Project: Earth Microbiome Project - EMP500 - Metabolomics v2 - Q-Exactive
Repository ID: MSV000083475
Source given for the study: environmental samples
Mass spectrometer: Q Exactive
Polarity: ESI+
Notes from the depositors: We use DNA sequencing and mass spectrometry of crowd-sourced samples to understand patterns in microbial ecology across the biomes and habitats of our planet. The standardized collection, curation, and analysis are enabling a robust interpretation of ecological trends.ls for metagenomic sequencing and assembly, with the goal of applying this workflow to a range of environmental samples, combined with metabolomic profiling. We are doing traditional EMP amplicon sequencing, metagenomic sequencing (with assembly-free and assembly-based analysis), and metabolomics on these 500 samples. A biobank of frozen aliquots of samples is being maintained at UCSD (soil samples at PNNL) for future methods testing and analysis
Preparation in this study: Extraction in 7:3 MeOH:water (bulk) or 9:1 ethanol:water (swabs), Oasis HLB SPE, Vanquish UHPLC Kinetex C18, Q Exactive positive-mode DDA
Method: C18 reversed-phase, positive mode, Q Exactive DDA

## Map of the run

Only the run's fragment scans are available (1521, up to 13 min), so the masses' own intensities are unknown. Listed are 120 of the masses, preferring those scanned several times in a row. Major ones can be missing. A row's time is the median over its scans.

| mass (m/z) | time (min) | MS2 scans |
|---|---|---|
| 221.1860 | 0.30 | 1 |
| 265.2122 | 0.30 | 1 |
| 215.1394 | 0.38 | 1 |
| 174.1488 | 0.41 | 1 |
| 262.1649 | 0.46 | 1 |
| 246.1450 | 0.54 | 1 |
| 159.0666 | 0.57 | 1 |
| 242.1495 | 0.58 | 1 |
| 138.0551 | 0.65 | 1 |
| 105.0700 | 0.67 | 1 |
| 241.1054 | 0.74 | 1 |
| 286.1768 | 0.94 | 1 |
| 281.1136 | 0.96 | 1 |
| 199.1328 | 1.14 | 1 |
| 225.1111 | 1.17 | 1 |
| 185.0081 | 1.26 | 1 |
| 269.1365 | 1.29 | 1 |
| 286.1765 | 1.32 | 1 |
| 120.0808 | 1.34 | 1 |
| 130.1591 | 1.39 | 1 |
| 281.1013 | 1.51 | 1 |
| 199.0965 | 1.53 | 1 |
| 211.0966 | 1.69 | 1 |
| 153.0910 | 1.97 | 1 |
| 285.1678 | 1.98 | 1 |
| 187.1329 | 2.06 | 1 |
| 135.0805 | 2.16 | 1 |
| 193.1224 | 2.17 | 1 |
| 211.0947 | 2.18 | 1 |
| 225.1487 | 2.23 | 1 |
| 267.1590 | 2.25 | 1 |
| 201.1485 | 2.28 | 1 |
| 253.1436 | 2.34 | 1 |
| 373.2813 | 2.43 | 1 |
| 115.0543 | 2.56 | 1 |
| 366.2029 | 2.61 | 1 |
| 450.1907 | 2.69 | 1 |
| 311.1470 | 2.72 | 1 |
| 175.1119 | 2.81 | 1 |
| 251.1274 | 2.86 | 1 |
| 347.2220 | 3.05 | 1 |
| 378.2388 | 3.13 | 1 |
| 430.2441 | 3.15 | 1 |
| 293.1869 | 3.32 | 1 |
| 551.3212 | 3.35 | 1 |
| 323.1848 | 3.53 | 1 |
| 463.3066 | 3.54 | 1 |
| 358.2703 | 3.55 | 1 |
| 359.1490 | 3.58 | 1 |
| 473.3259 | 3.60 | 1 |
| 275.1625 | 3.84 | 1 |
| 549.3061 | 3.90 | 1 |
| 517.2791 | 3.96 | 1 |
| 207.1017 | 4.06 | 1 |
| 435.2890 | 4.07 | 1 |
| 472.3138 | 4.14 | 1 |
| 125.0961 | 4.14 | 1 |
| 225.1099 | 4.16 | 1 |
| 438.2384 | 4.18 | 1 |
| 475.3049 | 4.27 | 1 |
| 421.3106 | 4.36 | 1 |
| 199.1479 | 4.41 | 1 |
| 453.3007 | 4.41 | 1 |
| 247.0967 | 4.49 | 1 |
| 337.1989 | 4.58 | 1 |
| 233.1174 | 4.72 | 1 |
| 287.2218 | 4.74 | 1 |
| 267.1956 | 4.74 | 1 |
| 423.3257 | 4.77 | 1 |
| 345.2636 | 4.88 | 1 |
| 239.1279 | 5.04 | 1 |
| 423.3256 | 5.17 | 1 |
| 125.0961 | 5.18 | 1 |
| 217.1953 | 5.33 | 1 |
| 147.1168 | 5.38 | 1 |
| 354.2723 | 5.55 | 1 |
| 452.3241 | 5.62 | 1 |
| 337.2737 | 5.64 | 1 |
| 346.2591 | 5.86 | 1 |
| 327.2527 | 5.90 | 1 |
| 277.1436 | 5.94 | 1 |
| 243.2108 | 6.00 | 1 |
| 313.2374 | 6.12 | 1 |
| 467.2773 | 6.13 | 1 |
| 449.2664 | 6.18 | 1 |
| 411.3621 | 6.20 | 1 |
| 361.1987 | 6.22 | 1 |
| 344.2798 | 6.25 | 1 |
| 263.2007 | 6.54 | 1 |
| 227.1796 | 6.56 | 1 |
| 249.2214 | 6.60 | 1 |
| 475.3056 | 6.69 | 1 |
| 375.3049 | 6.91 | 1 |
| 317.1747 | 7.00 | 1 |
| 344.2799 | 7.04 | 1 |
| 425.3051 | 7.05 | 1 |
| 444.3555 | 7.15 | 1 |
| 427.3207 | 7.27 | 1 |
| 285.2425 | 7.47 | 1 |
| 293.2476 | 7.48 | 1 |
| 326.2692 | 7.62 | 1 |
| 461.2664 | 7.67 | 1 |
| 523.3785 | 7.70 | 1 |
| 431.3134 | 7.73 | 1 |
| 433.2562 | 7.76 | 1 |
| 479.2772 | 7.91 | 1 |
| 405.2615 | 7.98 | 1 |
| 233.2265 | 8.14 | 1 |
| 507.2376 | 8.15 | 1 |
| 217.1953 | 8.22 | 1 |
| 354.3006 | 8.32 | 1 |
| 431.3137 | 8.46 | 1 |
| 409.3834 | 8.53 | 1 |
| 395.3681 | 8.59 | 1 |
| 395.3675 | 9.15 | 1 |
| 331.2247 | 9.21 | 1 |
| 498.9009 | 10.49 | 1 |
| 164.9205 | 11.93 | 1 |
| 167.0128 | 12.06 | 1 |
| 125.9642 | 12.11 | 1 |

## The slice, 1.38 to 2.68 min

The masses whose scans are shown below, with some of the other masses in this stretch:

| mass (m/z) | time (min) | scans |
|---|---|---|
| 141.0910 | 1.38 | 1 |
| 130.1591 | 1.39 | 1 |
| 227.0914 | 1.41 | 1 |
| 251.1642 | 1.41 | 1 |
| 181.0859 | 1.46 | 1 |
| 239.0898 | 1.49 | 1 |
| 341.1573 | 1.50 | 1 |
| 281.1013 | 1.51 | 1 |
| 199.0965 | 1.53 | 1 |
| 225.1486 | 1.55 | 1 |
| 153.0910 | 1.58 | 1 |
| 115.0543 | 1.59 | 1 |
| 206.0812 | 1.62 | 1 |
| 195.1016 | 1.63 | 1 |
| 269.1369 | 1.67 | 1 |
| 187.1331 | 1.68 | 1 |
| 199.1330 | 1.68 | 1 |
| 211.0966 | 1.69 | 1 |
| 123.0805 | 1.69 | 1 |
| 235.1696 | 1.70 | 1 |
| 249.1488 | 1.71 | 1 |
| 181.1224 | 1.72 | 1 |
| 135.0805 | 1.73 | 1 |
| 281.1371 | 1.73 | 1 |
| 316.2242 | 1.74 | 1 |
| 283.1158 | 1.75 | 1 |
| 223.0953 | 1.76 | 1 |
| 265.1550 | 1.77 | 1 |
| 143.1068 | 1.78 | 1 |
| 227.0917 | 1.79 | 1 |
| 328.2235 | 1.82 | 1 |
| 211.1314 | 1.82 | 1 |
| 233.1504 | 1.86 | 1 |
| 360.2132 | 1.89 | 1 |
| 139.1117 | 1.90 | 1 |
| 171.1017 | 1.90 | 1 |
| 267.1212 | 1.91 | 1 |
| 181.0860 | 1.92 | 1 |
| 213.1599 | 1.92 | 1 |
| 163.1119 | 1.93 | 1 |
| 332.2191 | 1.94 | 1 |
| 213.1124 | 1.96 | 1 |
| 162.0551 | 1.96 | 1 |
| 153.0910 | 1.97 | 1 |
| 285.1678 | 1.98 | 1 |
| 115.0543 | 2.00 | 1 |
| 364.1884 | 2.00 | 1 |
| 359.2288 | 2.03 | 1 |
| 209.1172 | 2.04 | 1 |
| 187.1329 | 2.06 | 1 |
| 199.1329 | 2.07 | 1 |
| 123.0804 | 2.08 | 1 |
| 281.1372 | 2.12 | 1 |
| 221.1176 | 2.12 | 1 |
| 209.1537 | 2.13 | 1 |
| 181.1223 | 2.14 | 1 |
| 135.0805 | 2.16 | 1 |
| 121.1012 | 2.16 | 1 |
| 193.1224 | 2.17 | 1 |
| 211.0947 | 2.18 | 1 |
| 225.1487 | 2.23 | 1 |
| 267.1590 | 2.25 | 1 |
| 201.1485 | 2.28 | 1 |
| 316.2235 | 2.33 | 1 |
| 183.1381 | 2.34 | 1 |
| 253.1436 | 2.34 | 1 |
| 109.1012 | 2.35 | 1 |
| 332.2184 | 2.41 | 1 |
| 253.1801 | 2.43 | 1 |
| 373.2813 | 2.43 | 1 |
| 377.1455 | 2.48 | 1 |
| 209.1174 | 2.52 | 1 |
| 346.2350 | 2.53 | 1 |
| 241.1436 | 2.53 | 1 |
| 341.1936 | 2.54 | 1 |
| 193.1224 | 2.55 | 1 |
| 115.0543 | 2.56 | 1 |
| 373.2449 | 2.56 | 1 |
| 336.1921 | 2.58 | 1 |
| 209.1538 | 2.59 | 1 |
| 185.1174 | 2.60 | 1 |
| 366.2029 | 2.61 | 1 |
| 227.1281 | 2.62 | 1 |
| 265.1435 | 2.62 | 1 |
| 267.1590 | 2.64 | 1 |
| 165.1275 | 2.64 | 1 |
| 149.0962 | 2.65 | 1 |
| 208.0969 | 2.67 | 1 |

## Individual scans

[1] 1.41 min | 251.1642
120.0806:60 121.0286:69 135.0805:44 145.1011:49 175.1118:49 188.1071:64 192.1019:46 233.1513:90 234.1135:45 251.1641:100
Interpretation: Small ions: 135.0805 C9H11O+. Formula: undetermined. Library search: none.

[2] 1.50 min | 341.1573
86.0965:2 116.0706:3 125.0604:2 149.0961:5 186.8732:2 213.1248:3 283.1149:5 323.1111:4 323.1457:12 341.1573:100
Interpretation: Losses from the precursor: H2O to 323.1457. Small ions: 149.0961 C10H13O+, 116.0706 C5H10NO2+, 86.0965 C5H12N+. Formula: undetermined. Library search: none.

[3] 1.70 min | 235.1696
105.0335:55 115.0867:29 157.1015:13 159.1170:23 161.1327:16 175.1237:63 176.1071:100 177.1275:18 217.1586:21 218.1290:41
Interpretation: Likely formula C15H22O2 ([M+H]+, ion C15H23O2+).

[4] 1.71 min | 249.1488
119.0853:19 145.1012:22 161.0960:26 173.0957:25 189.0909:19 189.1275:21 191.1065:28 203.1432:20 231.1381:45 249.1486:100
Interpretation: Losses from the precursor: H2O to 231.1381, CH2O2 to 203.1432, C2H4O2 to 189.1275. Small ions: 173.0957 C12H13O+, 119.0853 C9H11+. Formula: undetermined. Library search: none.

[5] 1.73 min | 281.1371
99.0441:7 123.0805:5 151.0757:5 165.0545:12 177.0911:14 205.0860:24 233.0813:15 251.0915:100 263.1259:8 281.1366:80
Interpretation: Small ions: 151.0757 C9H11O2+, 123.0805 C8H11O+, 99.0441 C5H7O2+. Formula: undetermined. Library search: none.

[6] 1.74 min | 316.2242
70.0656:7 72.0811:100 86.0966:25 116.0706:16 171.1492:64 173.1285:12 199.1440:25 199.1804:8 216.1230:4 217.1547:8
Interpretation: Likely CC(C)C(N)C(=O)NC(C(=O)NC(C(=O)O)C(C)C)C(C)C or a close isomer (C15H29N3O4, [M+H]+). Class: Polypeptides.
Fragment ions:
- 217.1547 C10H21N2O3+ (loss of C5H9NO)
- 199.1804 C11H23N2O+ (loss of C4H7NO3)
- 199.1440 C10H19N2O2+ (loss of C5H11NO2)
- 171.1492 C9H19N2O+ (loss of C6H11NO3)
- 116.0706 C5H10NO2+
- 86.0966 C5H12N+
- 72.0811 C4H10N+
- 70.0656 C4H8N+

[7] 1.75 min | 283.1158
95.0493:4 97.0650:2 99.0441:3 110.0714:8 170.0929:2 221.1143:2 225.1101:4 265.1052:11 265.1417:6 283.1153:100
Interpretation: Losses from the precursor: H2O to 265.1052. Small ions: 170.0929 C7H12N3O2+, 110.0714 C5H8N3+, 99.0441 C5H7O2+, 97.0650 C6H9O+, 95.0493 C6H7O+. Formula: undetermined. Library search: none.

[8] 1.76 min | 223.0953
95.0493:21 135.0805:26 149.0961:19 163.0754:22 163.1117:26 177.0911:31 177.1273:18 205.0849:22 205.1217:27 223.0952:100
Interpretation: Losses from the precursor: H2O to 205.0849, C2H2O3 to 149.0961. Small ions: 163.1117 C11H15O+, 149.0961 C10H13O+, 135.0805 C9H11O+, 95.0493 C6H7O+. Formula: undetermined. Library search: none.

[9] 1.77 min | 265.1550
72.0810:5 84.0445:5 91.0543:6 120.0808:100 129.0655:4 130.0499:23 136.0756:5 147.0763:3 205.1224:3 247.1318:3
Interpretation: Tentatively Phenylalanylvaline, CC(C)C(NC(=O)C(N)Cc1ccccc1)C(=O)O or a related isomer (C14H20N2O3, [M+H]+). Class: Carboxylic acids and derivatives.
Fragment ions:
- 136.0756 C8H10NO+ (loss of C6H11NO2)
- 130.0499 C5H8NO3+ (loss of C9H13N)
- 129.0655 C5H9N2O2+ (loss of C9H12O)
- 120.0808 C8H10N+ (loss of C6H11NO3)
- 91.0543 C7H7+ (loss of C7H14N2O3)
- 84.0445 C4H6NO+ (loss of C10H15NO2)
- 72.0810 C4H10N+ (loss of C10H11NO3)

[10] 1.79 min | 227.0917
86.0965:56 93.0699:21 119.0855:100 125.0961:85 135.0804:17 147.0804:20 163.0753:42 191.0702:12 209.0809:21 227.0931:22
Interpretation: Losses from the precursor: H2O to 209.0809, 2 H2O to 191.0702, CH2O2 + H2O to 163.0753. Small ions: 135.0804 C9H11O+, 125.0961 C8H13O+, 119.0855 C9H11+, 93.0699 C7H9+. Formula: undetermined. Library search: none.

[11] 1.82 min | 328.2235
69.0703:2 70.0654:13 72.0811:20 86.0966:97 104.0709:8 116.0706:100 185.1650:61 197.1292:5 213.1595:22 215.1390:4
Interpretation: Likely formula C16H29N3O4 ([M+H]+, ion C16H30N3O4+). Class: Carboxylic acids and derivatives.
Fragment ions:
- 215.1390 C10H19N2O3+ (loss of C6H11NO)
- 213.1595 C11H21N2O2+ (loss of C5H9NO2)
- 197.1292 C10H17N2O2+ (loss of C6H13NO2)
- 185.1650 C10H21N2O+ (loss of C6H9NO3)
- 116.0706 C5H10NO2+
- 104.0709 C4H10NO2+
- 86.0966 C5H12N+
- 72.0811 C4H10N+
- 70.0654 C4H8N+
Possible structures for C16H29N3O4 [M+H]+ (probability):
- Ile-Val-Pro, CCC(C)C(N)C(=O)NC(C(=O)N1CCCC1C(=O)O)C(C)C, p=10%
- Val-Ile-Pro, CCC(C)C(NC(=O)C(N)C(C)C)C(=O)N1CCCC1C(=O)O, p=8%
- Leu-Val-Pro, CC(C)CC(N)C(=O)NC(C(=O)N1CCCC1C(=O)O)C(C)C, p=6%
- Val-Leu-Pro, CC(C)CC(NC(=O)C(N)C(C)C)C(=O)N1CCCC1C(=O)O, p=4%
- something else, p=72%

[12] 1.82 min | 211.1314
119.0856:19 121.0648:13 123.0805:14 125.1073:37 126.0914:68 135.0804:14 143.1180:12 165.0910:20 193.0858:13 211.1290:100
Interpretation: Small ions: 165.0910 C10H13O2+, 143.1180 C7H15N2O+, 135.0804 C9H11O+, 123.0805 C8H11O+, 121.0648 C8H9O+, 119.0856 C9H11+. Formula: undetermined. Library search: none.

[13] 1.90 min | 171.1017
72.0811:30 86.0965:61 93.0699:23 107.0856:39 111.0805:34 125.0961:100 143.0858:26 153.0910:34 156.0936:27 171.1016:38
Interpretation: Losses from the precursor: H2O to 153.0910, CH2O2 to 125.0961, C2H4O2 to 111.0805, CH2O2 + H2O to 107.0856. Small ions: 153.0910 C9H13O2+, 125.0961 C8H13O+, 111.0805 C7H11O+, 107.0856 C8H11+, 93.0699 C7H9+. Formula: undetermined. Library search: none.

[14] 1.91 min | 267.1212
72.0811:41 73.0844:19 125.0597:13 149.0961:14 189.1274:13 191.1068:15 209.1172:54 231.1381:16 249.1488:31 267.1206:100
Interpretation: Small ions: 149.0961 C10H13O+, 125.0597 C7H9O2+, 72.0811 C4H10N+. Formula: undetermined. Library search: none.

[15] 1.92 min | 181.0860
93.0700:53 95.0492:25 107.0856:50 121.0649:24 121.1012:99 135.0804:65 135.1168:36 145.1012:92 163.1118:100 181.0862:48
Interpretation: Composition C10H13O3+; not identified further.
Fragment ions:
- 181.0862 C10H13O3+ precursor
- 135.0804 C9H11O+ (loss of CH2O2)
- 121.0649 C8H9O+ (loss of C2H4O2)
- 107.0856 C8H11+ (loss of C2H2O3)
- 95.0492 C6H7O+ (loss of C4H6O2)
- 93.0700 C7H9+ (loss of C3H4O3)

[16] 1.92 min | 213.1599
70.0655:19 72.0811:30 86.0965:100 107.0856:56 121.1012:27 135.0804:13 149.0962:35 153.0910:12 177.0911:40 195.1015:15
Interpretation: Ion formula probably C11H21N2O2+. Class: Carboxylic acids and derivatives.
Fragment ions:
- 153.0910 C9H13O2+ (loss of C2H8N2)
- 149.0962 C10H13O+
- 135.0804 C9H11O+
- 107.0856 C8H11+ (loss of C3H10N2O2)
- 86.0965 C5H12N+ (loss of C6H9NO2)
- 72.0811 C4H10N+ (loss of C7H11NO2)
- 70.0655 C4H8N+ (loss of C7H13NO2)

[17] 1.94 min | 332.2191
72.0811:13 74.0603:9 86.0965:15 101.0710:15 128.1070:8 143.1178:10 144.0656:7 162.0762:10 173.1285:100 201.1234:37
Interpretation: Likely formula C15H29N3O5 ([M+H]+, ion C15H30N3O5+).
Fragment ions:
- 201.1234 C9H17N2O3+ (loss of C6H13NO2)
- 162.0762 C6H12NO4+ (loss of C9H18N2O)
- 144.0656 C6H10NO3+ (loss of C9H20N2O2)
- 143.1178 C7H15N2O+ (loss of C8H15NO4)
- 128.1070 C7H14NO+
- 101.0710 C4H9N2O+
- 86.0965 C5H12N+
- 74.0603 C3H8NO+
- 72.0811 C4H10N+
Possible structures for C15H29N3O5 [M+H]+ (probability):
- Thr-Val-Leu, CC(C)CC(NC(=O)C(NC(=O)C(N)C(C)O)C(C)C)C(=O)O, p=21%
- Thr-Val-Ile, CCC(C)C(NC(=O)C(NC(=O)C(N)C(C)O)C(C)C)C(=O)O, p=9%
- something else, p=70%

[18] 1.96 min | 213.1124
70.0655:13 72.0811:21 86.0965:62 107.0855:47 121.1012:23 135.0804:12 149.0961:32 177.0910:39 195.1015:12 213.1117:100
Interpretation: Losses from the precursor: H2O to 195.1015, 2 H2O to 177.0910, CH2O2 + H2O to 149.0961. Small ions: 149.0961 C10H13O+, 135.0804 C9H11O+, 107.0855 C8H11+, 72.0811 C4H10N+, 70.0655 C4H8N+. Formula: undetermined. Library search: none.

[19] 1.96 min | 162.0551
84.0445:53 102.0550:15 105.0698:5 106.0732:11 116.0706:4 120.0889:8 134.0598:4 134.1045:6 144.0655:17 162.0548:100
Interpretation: Composition C9H8NO2+; not identified further.

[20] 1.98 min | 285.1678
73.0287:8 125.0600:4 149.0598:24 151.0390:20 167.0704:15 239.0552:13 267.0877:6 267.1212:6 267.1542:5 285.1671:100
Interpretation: Small ions: 73.0287 C3H5O2+. Formula: undetermined. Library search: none.

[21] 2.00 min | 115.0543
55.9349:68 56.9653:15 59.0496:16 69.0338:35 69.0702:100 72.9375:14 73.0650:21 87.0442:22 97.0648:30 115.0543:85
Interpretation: Reads as inorganic or metal-containing ion. A better scan would help confirm this.

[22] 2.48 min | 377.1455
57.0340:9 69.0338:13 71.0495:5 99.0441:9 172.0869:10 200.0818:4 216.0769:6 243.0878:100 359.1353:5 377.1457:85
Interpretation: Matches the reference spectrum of Riboflavin. Formula C17H20N4O6, ion [M+H]+, structure c1(C)cc2c(cc1C)nc1c(=O)[nH]c(=O)nc-1n2CC(O)C(O)C(O)CO. Belongs to Pteridines and derivatives.
Fragment ions:
- 377.1457 C17H21N4O6+ precursor
- 359.1353 C17H19N4O5+ (loss of H2O)
- 243.0878 C12H11N4O2+ (loss of C5H10O4)
- 216.0769 C11H10N3O2+ (loss of C6H11NO4)
- 200.0818 C11H10N3O+ (loss of C6H11NO5)
- 172.0869 C10H10N3+
- 99.0441 C5H7O2+
- 71.0495 C4H7O+
- 69.0338 C4H5O+
- 57.0340 C3H5O+

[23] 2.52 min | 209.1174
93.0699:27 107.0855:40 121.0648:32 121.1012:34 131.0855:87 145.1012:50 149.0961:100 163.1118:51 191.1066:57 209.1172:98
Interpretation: Composition C12H17O3+; not identified further.
Fragment ions:
- 209.1172 C12H17O3+ precursor
- 191.1066 C12H15O2+ (loss of H2O)
- 163.1118 C11H15O+ (loss of CH2O2)
- 149.0961 C10H13O+ (loss of C2H4O2)
- 121.0648 C8H9O+ (loss of C4H8O2)
- 107.0855 C8H11+ (loss of C4H6O3)
- 93.0699 C7H9+ (loss of C5H8O3)

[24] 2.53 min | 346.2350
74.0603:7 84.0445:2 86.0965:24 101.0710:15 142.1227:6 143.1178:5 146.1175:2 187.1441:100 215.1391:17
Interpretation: Likely formula C16H31N3O5 ([M+H]+, ion C16H32N3O5+). Class: Polypeptides.
Fragment ions:
- 215.1391 C10H19N2O3+ (loss of C6H13NO2)
- 187.1441 C9H19N2O2+ (loss of C7H13NO3)
- 143.1178 C7H15N2O+
- 142.1227 C8H16NO+
- 101.0710 C4H9N2O+
- 86.0965 C5H12N+
- 74.0603 C3H8NO+
Possible structures for C16H31N3O5 [M+H]+ (probability):
- Thr-Ile-Ile, CCC(C)C(NC(=O)C(NC(=O)C(N)C(C)O)C(C)CC)C(=O)O, p=13%
- Thr-Ile-Leu, CCC(C)C(NC(=O)C(N)C(C)O)C(=O)NC(CC(C)C)C(=O)O, p=7%
- Thr-Leu-Ile, CCC(C)C(NC(=O)C(CC(C)C)NC(=O)C(N)C(C)O)C(=O)O, p=5%
- something else, p=75%

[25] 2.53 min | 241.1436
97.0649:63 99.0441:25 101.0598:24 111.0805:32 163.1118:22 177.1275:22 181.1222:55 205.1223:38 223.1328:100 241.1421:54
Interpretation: Likely formula C13H20O4 ([M+H]+, ion C13H21O4+).
Fragment ions:
- 241.1421 C13H21O4+ precursor
- 223.1328 C13H19O3+ (loss of H2O)
- 205.1223 C13H17O2+ (loss of 2 H2O)
- 181.1222 C11H17O2+ (loss of C2H4O2)
- 177.1275 C12H17O+ (loss of CH2O2 + H2O)
- 163.1118 C11H15O+ (loss of C2H6O3)
- 111.0805 C7H11O+ (loss of C6H10O3)
- 101.0598 C5H9O2+ (loss of C8H12O2)
- 99.0441 C5H7O2+ (loss of C8H14O2)
- 97.0649 C6H9O+ (loss of C7H12O3)

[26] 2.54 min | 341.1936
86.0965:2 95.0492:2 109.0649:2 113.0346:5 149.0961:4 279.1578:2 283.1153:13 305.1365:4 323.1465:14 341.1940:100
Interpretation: Small ions: 149.0961 C10H13O+, 113.0346 C4H5N2O2+, 109.0649 C7H9O+, 95.0492 C6H7O+, 86.0965 C5H12N+. Formula: undetermined. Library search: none.

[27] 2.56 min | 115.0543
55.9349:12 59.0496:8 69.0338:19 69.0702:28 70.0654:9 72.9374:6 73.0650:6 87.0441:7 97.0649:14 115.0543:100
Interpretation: Reads as inorganic or metal-containing ion. A better scan would help confirm this.

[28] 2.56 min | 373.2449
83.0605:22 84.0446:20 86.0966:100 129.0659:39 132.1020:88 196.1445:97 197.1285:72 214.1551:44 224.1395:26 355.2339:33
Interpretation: Likely formula C17H32N4O5 ([M+H]+, ion C17H33N4O5+). Class: Carboxylic acids and derivatives.
Fragment ions:
- 355.2339 C17H31N4O4+ (loss of H2O)
- 224.1395 C11H18N3O2+ (loss of C6H15NO3)
- 214.1551 C10H20N3O2+ (loss of C7H13NO3)
- 197.1285 C10H17N2O2+ (loss of C7H16N2O3)
- 196.1445 C10H18N3O+ (loss of C7H15NO4)
- 132.1020 C6H14NO2+
- 129.0659 C5H9N2O2+
- 86.0966 C5H12N+
- 84.0446 C4H6NO+
- 83.0605 C4H7N2+
Possible structures for C17H32N4O5 [M+H]+ (probability):
- Gln-Ile-Leu, CCC(C)C(NC(=O)C(N)CCC(N)=O)C(=O)NC(CC(C)C)C(=O)O, p=13%
- Gln-Leu-Leu, CC(C)CC(NC(=O)C(CC(C)C)NC(=O)C(N)CCC(N)=O)C(=O)O, p=12%
- Gln-Leu-Ile, CCC(C)C(NC(=O)C(CC(C)C)NC(=O)C(N)CCC(N)=O)C(=O)O, p=8%
- Gln-Ile-Ile, CCC(C)C(NC(=O)C(NC(=O)C(N)CCC(N)=O)C(C)CC)C(=O)O, p=6%
- something else, p=61%

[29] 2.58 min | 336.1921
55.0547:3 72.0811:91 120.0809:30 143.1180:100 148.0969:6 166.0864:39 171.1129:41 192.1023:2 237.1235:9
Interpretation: Tentatively Ala-Val-Phe, CC(N)C(=O)NC(C(=O)NC(Cc1ccccc1)C(=O)O)C(C)C or a related isomer (C17H25N3O4, [M+H]+). Class: Polypeptides.
Fragment ions:
- 237.1235 C12H17N2O3+ (loss of C5H9NO)
- 171.1129 C8H15N2O2+ (loss of C9H11NO2)
- 166.0864 C9H12NO2+ (loss of C8H14N2O2)
- 148.0969 C6H14NO3+ (loss of C11H12N2O)
- 143.1180 C7H15N2O+ (loss of C10H11NO3)
- 120.0809 C8H10N+
- 72.0811 C4H10N+
Possible structures for C17H25N3O4 [M+H]+ (probability):
- Ala-Val-Phe, CC(N)C(=O)NC(C(=O)NC(Cc1ccccc1)C(=O)O)C(C)C, p=25%
- Val-Ala-Phe, CC(NC(=O)C(N)C(C)C)C(=O)NC(Cc1ccccc1)C(=O)O, p=7%
- something else, p=68%

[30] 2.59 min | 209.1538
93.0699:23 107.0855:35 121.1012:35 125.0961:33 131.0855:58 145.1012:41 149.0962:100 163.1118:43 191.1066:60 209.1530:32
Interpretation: Composition C13H21O2+; not identified further.
Fragment ions:
- 209.1530 C13H21O2+ precursor
- 163.1118 C11H15O+ (loss of C2H6O)
- 149.0962 C10H13O+ (loss of C3H8O)
- 125.0961 C8H13O+ (loss of C5H8O)
- 107.0855 C8H11+ (loss of C5H10O2)
- 93.0699 C7H9+ (loss of C6H12O2)

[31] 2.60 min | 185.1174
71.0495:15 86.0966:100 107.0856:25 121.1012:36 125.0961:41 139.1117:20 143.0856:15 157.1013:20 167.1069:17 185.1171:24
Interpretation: Losses from the precursor: H2O to 167.1069, CH2O2 to 139.1117, C2H4O2 to 125.0961. Small ions: 167.1069 C10H15O2+, 139.1117 C9H15O+, 125.0961 C8H13O+, 107.0856 C8H11+, 71.0495 C4H7O+. Formula: undetermined. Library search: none.

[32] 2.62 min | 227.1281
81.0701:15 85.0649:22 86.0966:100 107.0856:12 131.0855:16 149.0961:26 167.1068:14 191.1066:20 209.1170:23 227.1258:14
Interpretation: Losses from the precursor: H2O to 209.1170, 2 H2O to 191.1066, C2H4O2 to 167.1068, C6H10O4 to 81.0701. Small ions: 167.1068 C10H15O2+, 149.0961 C10H13O+, 107.0856 C8H11+, 86.0966 C5H12N+, 85.0649 C5H9O+, 81.0701 C6H9+. Formula: undetermined. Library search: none.

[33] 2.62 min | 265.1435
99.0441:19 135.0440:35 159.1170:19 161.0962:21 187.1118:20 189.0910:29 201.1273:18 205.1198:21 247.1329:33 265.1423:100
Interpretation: Level 4: C15H21O4+.
Fragment ions:
- 265.1423 C15H21O4+ precursor
- 247.1329 C15H19O3+ (loss of H2O)
- 201.1273 C14H17O+ (loss of CH2O2 + H2O)
- 189.0910 C12H13O2+ (loss of C3H8O2)
- 187.1118 C13H15O+ (loss of C2H6O3)
- 161.0962 C11H13O+ (loss of C4H8O3)
- 135.0440 C8H7O2+ (loss of C7H14O2)
- 99.0441 C5H7O2+ (loss of C10H14O2)

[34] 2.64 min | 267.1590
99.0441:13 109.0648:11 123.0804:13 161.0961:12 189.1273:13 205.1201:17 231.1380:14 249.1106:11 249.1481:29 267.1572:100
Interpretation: Losses from the precursor: H2O to 249.1481, 2 H2O to 231.1380. Small ions: 123.0804 C8H11O+, 109.0648 C7H9O+, 99.0441 C5H7O2+. Formula: undetermined. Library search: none.

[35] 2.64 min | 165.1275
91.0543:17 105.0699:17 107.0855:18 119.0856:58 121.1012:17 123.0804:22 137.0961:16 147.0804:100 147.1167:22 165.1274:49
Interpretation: Composition C11H17O+; not identified further.
Fragment ions:
- 165.1274 C11H17O+ precursor
- 137.0961 C9H13O+ (loss of C2H4)
- 123.0804 C8H11O+ (loss of C3H6)
- 119.0856 C9H11+ (loss of C2H6O)
- 107.0855 C8H11+ (loss of C3H6O)
- 105.0699 C8H9+ (loss of C3H8O)
- 91.0543 C7H7+ (loss of C4H10O)

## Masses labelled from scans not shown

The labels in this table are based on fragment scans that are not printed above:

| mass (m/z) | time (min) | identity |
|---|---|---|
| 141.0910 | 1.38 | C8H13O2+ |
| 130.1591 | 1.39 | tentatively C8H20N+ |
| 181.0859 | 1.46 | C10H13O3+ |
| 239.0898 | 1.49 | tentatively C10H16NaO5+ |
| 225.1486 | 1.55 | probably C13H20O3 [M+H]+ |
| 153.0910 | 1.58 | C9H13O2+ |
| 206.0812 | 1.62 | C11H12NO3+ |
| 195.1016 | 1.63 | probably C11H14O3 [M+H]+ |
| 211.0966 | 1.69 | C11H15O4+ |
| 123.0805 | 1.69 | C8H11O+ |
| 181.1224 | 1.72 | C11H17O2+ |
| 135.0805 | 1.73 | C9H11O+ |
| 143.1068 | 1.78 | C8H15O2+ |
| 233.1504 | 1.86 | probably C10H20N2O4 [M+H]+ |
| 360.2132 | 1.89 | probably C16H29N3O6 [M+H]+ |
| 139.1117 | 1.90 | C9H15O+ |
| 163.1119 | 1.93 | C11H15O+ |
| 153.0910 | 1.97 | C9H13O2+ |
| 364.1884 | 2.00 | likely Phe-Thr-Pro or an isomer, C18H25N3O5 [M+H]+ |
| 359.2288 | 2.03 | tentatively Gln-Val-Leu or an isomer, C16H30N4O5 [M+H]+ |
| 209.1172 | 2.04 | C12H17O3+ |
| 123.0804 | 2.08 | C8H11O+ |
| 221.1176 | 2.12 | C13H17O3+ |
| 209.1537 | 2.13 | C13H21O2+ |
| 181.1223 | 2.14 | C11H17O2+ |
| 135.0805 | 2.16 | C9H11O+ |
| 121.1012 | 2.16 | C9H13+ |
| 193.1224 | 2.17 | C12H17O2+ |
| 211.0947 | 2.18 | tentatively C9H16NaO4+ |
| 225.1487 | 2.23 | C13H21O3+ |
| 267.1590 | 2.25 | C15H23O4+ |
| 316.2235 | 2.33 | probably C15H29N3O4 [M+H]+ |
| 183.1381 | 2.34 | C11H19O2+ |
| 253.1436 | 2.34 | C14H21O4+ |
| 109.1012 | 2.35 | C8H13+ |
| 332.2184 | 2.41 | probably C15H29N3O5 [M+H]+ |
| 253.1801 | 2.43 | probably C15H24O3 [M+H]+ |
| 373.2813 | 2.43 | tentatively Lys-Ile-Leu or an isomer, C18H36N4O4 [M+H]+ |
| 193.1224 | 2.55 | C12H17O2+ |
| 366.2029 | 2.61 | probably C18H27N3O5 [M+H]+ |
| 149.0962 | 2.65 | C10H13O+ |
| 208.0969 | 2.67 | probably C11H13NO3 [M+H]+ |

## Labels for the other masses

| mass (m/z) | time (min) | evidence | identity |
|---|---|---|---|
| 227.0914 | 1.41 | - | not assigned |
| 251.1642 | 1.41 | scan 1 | not assigned |
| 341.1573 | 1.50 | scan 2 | not assigned |
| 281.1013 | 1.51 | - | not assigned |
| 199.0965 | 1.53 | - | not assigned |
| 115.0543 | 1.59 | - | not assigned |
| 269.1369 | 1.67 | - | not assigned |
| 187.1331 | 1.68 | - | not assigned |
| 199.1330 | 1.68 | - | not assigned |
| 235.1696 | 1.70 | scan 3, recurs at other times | probably C15H22O2 [M+H]+ (perhaps background, or a peak's tail) |
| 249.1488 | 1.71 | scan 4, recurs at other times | not assigned (perhaps background, or a peak's tail) |
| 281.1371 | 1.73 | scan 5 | not assigned |
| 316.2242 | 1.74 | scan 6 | likely CC(C)C(N)C(=O)NC(C(=O)NC(C(=O)O)C(C)C)C(C)C or an isomer, C15H29N3O4 [M+H]+ |
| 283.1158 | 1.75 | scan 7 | not assigned |
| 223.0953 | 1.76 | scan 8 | not assigned |
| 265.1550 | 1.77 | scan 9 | tentatively Phenylalanylvaline or an isomer, C14H20N2O3 [M+H]+ |
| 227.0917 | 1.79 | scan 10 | not assigned |
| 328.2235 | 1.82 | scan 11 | probably C16H29N3O4 [M+H]+ |
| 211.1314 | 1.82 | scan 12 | not assigned |
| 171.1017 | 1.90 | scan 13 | not assigned |
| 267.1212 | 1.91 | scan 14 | not assigned |
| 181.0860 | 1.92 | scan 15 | C10H13O3+ |
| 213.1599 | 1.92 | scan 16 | tentatively C11H21N2O2+ |
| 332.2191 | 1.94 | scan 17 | probably C15H29N3O5 [M+H]+ |
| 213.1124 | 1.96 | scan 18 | not assigned |
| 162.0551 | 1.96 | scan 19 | probably C9H8NO2+ |
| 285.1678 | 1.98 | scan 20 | not assigned |
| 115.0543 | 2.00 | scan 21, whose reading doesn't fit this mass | not assigned |
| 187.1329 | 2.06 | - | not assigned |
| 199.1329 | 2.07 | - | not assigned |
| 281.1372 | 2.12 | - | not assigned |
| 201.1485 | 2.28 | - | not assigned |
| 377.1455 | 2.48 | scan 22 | putatively Riboflavin, C17H20N4O6 [M+H]+ |
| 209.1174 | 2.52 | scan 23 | C12H17O3+ |
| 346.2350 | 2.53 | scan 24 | probably C16H31N3O5 [M+H]+ |
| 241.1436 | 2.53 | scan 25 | probably C13H20O4 [M+H]+ |
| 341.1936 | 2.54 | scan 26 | not assigned |
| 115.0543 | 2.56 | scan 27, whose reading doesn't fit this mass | not assigned |
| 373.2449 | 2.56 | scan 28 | probably C17H32N4O5 [M+H]+ |
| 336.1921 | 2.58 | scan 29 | tentatively Ala-Val-Phe or an isomer, C17H25N3O4 [M+H]+ |
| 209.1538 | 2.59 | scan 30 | C13H21O2+ |
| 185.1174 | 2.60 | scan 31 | not assigned |
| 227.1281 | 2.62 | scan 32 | not assigned |
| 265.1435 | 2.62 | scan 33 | C15H21O4+ |
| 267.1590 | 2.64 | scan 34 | not assigned |
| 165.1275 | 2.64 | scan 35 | C11H17O+ |